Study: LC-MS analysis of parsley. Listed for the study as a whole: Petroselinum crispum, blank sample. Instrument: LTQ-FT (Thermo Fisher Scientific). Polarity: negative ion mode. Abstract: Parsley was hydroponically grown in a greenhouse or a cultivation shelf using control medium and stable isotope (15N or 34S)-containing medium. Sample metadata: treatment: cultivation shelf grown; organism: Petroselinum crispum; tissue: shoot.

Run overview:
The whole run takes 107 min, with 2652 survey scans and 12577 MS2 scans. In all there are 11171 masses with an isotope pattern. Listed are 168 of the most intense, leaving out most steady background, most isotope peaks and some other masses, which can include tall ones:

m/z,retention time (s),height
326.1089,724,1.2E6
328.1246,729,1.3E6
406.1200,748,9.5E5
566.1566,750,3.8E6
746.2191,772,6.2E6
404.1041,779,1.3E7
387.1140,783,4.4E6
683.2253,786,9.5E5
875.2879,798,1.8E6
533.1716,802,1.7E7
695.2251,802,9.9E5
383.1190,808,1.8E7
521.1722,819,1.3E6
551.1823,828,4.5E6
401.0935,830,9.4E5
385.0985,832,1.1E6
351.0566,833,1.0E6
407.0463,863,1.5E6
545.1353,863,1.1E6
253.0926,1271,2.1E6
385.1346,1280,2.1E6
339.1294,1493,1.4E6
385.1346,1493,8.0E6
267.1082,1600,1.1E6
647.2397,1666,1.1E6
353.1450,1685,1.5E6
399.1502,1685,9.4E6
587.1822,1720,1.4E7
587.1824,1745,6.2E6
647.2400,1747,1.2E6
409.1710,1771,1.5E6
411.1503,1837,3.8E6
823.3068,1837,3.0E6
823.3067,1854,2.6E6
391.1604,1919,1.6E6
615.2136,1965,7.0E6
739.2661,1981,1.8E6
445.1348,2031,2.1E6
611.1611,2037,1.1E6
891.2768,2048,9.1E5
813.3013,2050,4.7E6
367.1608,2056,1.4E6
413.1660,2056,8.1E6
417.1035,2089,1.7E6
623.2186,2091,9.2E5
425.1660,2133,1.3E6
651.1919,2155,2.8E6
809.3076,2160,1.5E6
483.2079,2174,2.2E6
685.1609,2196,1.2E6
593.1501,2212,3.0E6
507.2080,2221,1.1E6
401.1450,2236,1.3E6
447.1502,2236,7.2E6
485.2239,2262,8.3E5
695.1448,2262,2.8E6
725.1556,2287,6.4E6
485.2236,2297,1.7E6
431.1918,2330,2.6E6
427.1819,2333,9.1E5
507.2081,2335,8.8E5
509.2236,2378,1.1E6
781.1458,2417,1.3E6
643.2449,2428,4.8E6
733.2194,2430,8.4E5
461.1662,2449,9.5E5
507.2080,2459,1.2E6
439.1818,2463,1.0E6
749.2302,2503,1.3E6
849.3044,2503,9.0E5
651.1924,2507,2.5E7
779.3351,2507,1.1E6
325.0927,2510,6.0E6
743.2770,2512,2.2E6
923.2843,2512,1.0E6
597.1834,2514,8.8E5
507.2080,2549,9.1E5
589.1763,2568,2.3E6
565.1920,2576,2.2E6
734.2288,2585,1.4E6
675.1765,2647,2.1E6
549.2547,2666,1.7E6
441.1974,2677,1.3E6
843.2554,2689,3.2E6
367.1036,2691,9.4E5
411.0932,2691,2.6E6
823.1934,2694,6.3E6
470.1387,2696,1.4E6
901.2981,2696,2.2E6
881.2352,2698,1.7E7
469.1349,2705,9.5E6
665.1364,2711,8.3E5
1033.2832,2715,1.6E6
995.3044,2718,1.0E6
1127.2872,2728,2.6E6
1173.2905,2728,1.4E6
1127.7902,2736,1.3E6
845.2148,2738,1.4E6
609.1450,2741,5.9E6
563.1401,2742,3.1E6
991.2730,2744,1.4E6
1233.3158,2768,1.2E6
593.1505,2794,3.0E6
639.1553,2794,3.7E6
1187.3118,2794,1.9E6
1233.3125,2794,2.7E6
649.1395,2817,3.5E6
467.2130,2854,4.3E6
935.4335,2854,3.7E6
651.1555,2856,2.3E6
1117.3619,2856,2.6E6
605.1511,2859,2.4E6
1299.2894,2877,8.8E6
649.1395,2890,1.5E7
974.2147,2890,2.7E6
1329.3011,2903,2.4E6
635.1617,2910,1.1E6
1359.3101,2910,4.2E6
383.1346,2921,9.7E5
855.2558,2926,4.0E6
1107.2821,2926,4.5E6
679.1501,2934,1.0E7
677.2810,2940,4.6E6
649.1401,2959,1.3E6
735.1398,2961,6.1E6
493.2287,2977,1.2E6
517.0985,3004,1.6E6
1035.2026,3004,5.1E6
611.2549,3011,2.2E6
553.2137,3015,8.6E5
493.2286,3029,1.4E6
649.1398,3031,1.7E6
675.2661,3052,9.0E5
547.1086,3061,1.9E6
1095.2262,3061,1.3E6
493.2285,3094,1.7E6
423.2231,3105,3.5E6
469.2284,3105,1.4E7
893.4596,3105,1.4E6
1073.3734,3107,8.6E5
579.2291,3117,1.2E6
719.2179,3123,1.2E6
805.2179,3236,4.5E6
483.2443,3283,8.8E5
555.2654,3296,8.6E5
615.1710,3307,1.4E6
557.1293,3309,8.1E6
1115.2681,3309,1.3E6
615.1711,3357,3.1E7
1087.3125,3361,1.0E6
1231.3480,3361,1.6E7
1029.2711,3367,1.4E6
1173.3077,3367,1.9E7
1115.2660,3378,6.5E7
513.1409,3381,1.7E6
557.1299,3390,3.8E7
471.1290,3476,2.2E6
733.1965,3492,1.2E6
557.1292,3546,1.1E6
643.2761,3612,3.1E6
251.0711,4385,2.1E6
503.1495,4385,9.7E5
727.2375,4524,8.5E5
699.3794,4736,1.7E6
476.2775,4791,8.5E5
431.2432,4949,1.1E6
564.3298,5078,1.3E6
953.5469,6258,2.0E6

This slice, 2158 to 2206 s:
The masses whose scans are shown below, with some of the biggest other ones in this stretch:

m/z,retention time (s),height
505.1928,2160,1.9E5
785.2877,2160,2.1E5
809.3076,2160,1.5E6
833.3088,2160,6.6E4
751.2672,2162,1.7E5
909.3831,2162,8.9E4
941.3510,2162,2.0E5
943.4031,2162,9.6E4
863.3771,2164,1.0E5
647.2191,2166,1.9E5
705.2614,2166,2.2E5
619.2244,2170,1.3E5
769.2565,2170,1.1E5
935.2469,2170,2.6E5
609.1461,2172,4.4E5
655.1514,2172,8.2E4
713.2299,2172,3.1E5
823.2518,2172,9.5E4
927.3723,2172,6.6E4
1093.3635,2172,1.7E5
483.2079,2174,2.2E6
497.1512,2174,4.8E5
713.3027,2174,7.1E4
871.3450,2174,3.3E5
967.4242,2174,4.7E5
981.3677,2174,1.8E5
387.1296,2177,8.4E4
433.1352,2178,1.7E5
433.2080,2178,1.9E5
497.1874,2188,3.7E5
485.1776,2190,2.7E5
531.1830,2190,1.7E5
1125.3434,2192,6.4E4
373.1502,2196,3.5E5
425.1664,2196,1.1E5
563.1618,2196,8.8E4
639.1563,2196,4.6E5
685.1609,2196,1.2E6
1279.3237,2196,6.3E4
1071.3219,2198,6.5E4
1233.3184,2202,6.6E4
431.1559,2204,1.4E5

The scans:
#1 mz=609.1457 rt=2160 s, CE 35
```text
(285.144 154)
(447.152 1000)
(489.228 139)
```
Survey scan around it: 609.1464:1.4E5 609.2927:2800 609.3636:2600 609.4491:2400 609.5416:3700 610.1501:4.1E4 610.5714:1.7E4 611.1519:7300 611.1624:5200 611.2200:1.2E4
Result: Composition C27H29O16-; not identified further. A better scan would help confirm this.

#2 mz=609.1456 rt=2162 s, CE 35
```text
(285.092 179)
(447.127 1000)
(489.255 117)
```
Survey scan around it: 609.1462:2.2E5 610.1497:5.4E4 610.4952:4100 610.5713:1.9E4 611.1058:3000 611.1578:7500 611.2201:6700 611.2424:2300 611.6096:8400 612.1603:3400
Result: Composition C27H29O16-; not identified further. A better scan would help confirm this.

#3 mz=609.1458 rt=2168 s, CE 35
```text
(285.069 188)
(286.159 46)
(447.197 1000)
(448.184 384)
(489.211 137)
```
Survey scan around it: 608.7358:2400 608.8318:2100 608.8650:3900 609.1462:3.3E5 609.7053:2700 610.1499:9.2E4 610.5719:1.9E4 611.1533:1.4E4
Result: Composition C27H29O16-; not identified further. A better scan would help confirm this. Some main peaks are unassigned, so the spectrum may be mixed.

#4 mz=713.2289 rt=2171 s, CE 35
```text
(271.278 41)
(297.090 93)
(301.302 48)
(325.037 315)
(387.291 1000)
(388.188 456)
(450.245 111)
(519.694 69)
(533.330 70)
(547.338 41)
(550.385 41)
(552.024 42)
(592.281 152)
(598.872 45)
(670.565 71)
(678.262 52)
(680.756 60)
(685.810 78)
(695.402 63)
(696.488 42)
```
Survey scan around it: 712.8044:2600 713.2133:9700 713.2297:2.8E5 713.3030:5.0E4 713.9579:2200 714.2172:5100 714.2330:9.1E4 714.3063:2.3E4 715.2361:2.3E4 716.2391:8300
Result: Best ion formula, uncertain: C32H41O18-.

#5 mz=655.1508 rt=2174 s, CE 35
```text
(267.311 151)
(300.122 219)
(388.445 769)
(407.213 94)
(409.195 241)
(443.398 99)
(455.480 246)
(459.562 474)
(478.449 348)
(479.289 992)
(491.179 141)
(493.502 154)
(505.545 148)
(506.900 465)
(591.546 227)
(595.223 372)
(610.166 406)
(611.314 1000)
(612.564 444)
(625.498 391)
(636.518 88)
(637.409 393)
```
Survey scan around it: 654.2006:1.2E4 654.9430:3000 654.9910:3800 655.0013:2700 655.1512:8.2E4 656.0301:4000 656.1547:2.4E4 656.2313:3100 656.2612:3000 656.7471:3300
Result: Best ion formula, uncertain: C28H31O18-. Some main peaks are unassigned, so the spectrum may be mixed.

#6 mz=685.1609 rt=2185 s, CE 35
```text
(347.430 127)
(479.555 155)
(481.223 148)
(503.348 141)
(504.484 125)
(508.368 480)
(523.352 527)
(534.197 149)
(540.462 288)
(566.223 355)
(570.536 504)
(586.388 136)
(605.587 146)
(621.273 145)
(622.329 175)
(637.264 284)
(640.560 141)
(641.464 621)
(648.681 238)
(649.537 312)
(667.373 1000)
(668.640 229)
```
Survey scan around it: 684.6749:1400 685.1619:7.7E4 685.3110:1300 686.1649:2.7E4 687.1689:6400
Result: Best ion formula, uncertain: C29H33O19-. A better scan would help confirm this. Some main peaks are unassigned, so the spectrum may be mixed.

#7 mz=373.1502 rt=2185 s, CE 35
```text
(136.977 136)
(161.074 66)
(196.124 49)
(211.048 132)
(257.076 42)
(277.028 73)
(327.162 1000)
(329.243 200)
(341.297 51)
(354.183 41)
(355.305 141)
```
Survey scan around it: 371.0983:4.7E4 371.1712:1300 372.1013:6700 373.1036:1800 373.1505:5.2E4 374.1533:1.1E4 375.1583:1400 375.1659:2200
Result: Best ion formula, uncertain: C17H25O9-. A better scan would help confirm this. Some main peaks are unassigned, so the spectrum may be mixed.

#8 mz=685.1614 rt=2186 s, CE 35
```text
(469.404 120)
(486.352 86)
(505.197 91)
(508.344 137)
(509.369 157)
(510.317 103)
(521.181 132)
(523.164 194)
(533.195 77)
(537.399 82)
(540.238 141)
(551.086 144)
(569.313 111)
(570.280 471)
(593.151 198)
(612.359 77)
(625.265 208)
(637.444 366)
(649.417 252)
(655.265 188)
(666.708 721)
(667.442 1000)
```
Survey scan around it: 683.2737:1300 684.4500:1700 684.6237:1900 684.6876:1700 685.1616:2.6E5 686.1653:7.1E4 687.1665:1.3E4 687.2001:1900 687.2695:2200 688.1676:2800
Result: Best ion formula, uncertain: C29H33O19-. Some main peaks are unassigned, so the spectrum may be mixed.

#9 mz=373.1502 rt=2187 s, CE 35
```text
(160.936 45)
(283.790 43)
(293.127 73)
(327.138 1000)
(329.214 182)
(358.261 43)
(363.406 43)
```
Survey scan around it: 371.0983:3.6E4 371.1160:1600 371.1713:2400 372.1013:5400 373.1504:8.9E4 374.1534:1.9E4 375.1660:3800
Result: Best ion formula, uncertain: C17H25O9-. Some main peaks are unassigned, so the spectrum may be mixed.

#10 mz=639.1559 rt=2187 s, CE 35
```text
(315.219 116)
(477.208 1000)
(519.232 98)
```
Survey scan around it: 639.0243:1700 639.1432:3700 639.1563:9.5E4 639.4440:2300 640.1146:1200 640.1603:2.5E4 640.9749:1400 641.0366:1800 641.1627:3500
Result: Best ion formula, uncertain: C28H31O17-. Another ion of the same compound would help confirm this. Some main peaks are unassigned, so the spectrum may be mixed.

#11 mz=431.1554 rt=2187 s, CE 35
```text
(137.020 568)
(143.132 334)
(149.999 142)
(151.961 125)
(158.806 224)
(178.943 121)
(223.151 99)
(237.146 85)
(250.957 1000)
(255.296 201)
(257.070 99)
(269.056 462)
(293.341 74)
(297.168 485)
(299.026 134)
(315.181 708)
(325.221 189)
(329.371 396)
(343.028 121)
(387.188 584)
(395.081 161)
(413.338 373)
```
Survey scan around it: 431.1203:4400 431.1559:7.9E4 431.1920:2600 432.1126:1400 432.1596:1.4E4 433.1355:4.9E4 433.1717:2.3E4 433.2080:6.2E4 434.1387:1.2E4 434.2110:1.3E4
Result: Best ion formula, uncertain: C19H27O11-. Some main peaks are unassigned, so the spectrum may be mixed.

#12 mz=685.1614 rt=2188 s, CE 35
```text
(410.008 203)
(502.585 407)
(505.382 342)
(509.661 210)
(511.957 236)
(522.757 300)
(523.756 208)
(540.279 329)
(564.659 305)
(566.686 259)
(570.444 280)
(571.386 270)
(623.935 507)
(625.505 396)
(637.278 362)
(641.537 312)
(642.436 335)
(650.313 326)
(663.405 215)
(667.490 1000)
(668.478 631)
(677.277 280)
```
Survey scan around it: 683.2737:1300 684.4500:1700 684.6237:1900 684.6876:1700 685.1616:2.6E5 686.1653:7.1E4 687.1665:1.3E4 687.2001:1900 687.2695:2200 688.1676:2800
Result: Comes out with scan 10, and the two masses fit one molecule, C28H32O17, as [M-H]- there and [M+HCOO]- here. The ion is then C29H33O19-.

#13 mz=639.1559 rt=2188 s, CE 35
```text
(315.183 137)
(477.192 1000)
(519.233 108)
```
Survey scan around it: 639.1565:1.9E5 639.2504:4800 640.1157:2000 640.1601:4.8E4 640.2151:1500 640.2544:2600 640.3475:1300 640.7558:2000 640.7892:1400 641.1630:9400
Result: Best ion formula, uncertain: C28H31O17-. Another ion of the same compound would help confirm this. Some main peaks are unassigned, so the spectrum may be mixed.

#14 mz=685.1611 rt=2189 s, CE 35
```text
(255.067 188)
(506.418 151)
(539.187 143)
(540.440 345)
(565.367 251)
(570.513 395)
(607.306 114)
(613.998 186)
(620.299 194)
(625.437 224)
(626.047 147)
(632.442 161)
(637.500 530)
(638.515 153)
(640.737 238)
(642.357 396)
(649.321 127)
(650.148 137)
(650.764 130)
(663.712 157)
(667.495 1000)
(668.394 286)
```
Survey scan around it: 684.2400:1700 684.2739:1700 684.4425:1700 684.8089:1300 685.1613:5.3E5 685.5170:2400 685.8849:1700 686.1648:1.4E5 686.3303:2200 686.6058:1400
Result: Comes out with scan 10, and together they fit one molecule, C28H32O17, as [M-H]- there and [M+HCOO]- here. So this ion is probably C29H33O19-.

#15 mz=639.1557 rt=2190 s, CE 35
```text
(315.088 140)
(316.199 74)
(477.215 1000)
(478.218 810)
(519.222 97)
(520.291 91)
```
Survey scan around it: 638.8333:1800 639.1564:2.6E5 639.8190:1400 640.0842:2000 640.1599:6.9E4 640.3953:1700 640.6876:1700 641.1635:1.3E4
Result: Best ion formula, uncertain: C28H31O17-. Another ion of the same compound would help confirm this. Some main peaks are unassigned, so the spectrum may be mixed.

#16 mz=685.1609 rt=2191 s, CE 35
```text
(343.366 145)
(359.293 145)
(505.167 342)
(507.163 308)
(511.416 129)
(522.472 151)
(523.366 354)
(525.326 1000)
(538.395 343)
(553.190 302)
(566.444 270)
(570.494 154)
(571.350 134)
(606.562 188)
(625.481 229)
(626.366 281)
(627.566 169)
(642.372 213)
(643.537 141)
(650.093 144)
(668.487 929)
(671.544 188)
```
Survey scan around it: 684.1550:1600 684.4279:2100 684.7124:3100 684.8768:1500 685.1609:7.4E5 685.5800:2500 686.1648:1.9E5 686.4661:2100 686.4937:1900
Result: Elutes with scan 10, and the two masses fit one molecule, C28H32O17, as [M-H]- there and [M+HCOO]- here. That would make the ion C29H33O19-.

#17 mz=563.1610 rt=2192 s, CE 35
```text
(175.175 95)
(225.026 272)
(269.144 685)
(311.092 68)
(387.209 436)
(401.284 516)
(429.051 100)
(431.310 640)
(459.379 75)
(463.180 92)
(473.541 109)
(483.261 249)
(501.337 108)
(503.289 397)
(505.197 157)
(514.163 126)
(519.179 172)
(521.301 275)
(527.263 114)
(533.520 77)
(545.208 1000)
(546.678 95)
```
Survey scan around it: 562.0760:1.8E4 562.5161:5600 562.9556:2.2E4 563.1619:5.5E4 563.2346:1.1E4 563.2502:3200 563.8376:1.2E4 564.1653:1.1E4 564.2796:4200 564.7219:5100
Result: Best ion formula, uncertain: C23H31O16-. Some main peaks are unassigned, so the spectrum may be mixed. The spectrum may be mixed.

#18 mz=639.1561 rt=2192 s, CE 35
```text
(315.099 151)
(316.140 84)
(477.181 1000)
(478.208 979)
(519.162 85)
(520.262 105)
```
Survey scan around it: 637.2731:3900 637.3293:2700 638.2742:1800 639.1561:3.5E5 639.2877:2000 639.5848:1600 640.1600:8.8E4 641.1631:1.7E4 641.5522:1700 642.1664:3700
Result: Best ion formula, uncertain: C28H31O17-. Another ion of the same compound would help confirm this. Some main peaks are unassigned, so the spectrum may be mixed.

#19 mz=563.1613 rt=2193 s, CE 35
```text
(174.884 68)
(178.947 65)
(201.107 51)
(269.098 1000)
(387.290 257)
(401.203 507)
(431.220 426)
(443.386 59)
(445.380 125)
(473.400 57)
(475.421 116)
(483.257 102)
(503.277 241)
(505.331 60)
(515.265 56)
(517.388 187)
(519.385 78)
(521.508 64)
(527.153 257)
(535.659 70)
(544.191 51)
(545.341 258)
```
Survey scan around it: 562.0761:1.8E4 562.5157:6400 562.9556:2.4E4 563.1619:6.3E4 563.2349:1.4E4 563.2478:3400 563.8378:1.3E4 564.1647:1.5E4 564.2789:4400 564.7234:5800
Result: Best ion formula, uncertain: C23H31O16-. Some main peaks are unassigned, so the spectrum may be mixed. The spectrum may be mixed.

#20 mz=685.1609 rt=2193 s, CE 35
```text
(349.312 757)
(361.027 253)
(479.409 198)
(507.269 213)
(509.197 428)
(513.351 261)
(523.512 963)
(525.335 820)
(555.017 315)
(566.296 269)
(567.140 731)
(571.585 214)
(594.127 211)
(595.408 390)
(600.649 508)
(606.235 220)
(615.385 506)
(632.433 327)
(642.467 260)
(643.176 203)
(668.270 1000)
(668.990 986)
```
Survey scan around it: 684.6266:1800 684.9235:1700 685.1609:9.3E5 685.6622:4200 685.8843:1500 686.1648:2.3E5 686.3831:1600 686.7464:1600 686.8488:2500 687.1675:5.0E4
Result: Appears at about the same time as scan 10, and the two masses fit one molecule, C28H32O17, as [M-H]- there and [M+HCOO]- here. The ion is then C29H33O19-.

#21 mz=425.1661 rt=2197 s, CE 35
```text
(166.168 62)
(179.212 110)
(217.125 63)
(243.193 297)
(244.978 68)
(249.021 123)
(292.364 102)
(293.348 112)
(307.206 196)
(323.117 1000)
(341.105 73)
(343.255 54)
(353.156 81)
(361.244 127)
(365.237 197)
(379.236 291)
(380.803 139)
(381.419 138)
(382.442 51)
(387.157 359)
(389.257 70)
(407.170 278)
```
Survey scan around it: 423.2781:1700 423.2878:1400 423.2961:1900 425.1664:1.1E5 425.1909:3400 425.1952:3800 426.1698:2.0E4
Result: Composition C17H29O12-; not identified further. A better scan would help confirm this. Some main peaks are unassigned, so the spectrum may be mixed.

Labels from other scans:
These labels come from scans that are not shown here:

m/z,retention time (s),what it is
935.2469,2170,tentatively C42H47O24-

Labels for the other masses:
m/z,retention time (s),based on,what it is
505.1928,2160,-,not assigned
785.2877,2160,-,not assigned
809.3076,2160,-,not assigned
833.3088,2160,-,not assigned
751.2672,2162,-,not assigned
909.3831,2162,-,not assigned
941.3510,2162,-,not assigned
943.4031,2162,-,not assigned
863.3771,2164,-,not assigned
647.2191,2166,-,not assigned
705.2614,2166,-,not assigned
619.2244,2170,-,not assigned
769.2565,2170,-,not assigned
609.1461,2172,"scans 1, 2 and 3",probably C27H29O16-
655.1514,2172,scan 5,tentatively C28H31O18- (the spectrum may be mixed)
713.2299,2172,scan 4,tentatively C32H41O18-
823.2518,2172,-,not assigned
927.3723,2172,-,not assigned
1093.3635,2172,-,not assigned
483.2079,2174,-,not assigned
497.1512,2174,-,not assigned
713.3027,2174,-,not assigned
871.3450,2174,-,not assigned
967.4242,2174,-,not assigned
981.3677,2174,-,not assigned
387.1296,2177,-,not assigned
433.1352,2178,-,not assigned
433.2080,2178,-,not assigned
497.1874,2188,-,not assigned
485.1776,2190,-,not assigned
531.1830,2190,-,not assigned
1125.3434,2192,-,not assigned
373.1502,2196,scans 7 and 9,tentatively C17H25O9- (the spectrum may be mixed)
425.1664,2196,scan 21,probably C17H29O12- (the spectrum may be mixed)
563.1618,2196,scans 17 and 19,tentatively C23H31O16- (the spectrum may be mixed)
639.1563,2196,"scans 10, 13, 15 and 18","tentatively C28H31O17- (the spectrum may be mixed), which with 685.1609 and 1279.3237 fits [M-H]- of C28H32O17"
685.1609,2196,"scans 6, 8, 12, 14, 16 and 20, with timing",probably [M+HCOO]- of the molecule that gives 639.1563 (tentatively C28H32O17)
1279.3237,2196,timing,probably [2M-H]- of the molecule that gives 639.1563 (tentatively C28H32O17)
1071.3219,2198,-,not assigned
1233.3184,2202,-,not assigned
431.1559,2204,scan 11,tentatively C19H27O11- (the spectrum may be mixed)

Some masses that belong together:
- At 2196 s, 3 masses probably come from one molecule, C28H32O17: 639.1563 [M-H]-, 685.1609 [M+HCOO]- and 1279.3237 [2M-H]-.